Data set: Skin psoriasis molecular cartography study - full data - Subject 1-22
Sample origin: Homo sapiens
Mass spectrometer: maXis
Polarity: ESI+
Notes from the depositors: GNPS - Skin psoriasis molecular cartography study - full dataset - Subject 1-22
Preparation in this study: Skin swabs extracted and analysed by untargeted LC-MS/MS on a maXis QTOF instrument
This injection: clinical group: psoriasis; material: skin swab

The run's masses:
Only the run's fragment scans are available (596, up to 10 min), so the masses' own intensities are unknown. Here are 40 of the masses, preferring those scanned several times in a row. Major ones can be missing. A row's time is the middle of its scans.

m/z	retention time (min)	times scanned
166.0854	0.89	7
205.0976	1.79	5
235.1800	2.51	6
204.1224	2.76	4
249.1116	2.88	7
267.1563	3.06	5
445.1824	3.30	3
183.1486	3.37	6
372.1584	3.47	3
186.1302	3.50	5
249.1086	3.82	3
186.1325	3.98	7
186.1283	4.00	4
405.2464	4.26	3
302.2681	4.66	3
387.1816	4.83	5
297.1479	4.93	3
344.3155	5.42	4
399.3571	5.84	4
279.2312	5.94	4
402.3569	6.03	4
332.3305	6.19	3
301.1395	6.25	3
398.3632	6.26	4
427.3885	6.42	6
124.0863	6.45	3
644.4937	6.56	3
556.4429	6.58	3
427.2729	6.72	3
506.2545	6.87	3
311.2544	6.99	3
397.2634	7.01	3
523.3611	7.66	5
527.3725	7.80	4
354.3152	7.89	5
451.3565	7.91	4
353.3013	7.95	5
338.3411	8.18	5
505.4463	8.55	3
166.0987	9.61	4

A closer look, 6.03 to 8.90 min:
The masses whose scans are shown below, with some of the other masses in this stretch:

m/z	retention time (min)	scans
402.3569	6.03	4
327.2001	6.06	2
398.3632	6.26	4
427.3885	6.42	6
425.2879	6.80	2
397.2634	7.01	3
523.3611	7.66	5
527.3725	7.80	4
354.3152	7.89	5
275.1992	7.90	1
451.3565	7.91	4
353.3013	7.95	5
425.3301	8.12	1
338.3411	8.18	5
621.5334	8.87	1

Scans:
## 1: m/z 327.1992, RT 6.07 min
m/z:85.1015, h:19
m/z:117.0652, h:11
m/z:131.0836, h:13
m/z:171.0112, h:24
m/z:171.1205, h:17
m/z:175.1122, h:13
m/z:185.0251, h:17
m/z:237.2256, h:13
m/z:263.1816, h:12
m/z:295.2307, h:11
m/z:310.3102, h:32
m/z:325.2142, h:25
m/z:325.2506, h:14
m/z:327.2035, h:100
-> Precursor loses CH2O2 + H2O to 263.1816. By mass alone: 117.0652 C4H9N2O2+, 85.1015 C6H13+. No confident formula. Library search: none.

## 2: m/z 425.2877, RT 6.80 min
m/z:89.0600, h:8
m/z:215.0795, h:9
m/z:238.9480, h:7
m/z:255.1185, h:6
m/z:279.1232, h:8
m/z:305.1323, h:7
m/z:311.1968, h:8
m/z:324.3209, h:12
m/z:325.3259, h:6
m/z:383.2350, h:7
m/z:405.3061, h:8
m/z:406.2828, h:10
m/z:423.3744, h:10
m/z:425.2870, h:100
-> The ion is C22H42NaO6+. This ion alone may not settle the call.

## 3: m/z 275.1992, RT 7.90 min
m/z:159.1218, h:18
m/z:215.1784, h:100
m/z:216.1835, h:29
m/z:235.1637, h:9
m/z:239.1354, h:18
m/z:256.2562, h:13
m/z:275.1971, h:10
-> Precursor loses C2H4O2 to 215.1784. Formula candidates: C18H27O2+, score 0.25. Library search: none.

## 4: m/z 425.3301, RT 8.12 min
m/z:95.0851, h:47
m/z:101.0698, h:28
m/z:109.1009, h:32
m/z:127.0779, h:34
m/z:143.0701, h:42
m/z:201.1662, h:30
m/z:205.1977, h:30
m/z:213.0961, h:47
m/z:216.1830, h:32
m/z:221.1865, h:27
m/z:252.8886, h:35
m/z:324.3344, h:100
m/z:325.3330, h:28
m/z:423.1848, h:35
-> By mass alone: 109.1009 C8H13+, 101.0698 C4H9N2O+, 95.0851 C7H11+. No confident formula. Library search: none.

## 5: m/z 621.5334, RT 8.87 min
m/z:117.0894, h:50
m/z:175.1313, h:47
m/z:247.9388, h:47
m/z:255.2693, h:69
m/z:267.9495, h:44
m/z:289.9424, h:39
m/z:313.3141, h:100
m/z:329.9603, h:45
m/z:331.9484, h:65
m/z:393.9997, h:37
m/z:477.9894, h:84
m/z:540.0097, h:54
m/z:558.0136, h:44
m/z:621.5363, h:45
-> Best ion formula, uncertain: C35H73O8+. This scan alone may not settle the call.

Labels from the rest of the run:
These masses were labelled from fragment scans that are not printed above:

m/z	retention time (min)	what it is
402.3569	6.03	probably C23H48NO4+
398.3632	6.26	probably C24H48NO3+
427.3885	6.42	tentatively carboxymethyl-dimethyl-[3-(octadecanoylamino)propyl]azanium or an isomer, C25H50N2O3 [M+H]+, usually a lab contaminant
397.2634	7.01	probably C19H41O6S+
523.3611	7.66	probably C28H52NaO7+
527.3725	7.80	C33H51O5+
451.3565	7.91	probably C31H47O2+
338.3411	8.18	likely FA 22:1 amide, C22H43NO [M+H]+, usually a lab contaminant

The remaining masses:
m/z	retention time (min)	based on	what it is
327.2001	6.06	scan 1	unassigned
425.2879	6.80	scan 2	probably C22H42NaO6+
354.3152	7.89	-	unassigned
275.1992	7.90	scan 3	unassigned
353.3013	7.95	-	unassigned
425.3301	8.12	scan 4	unassigned
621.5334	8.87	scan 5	tentatively C35H73O8+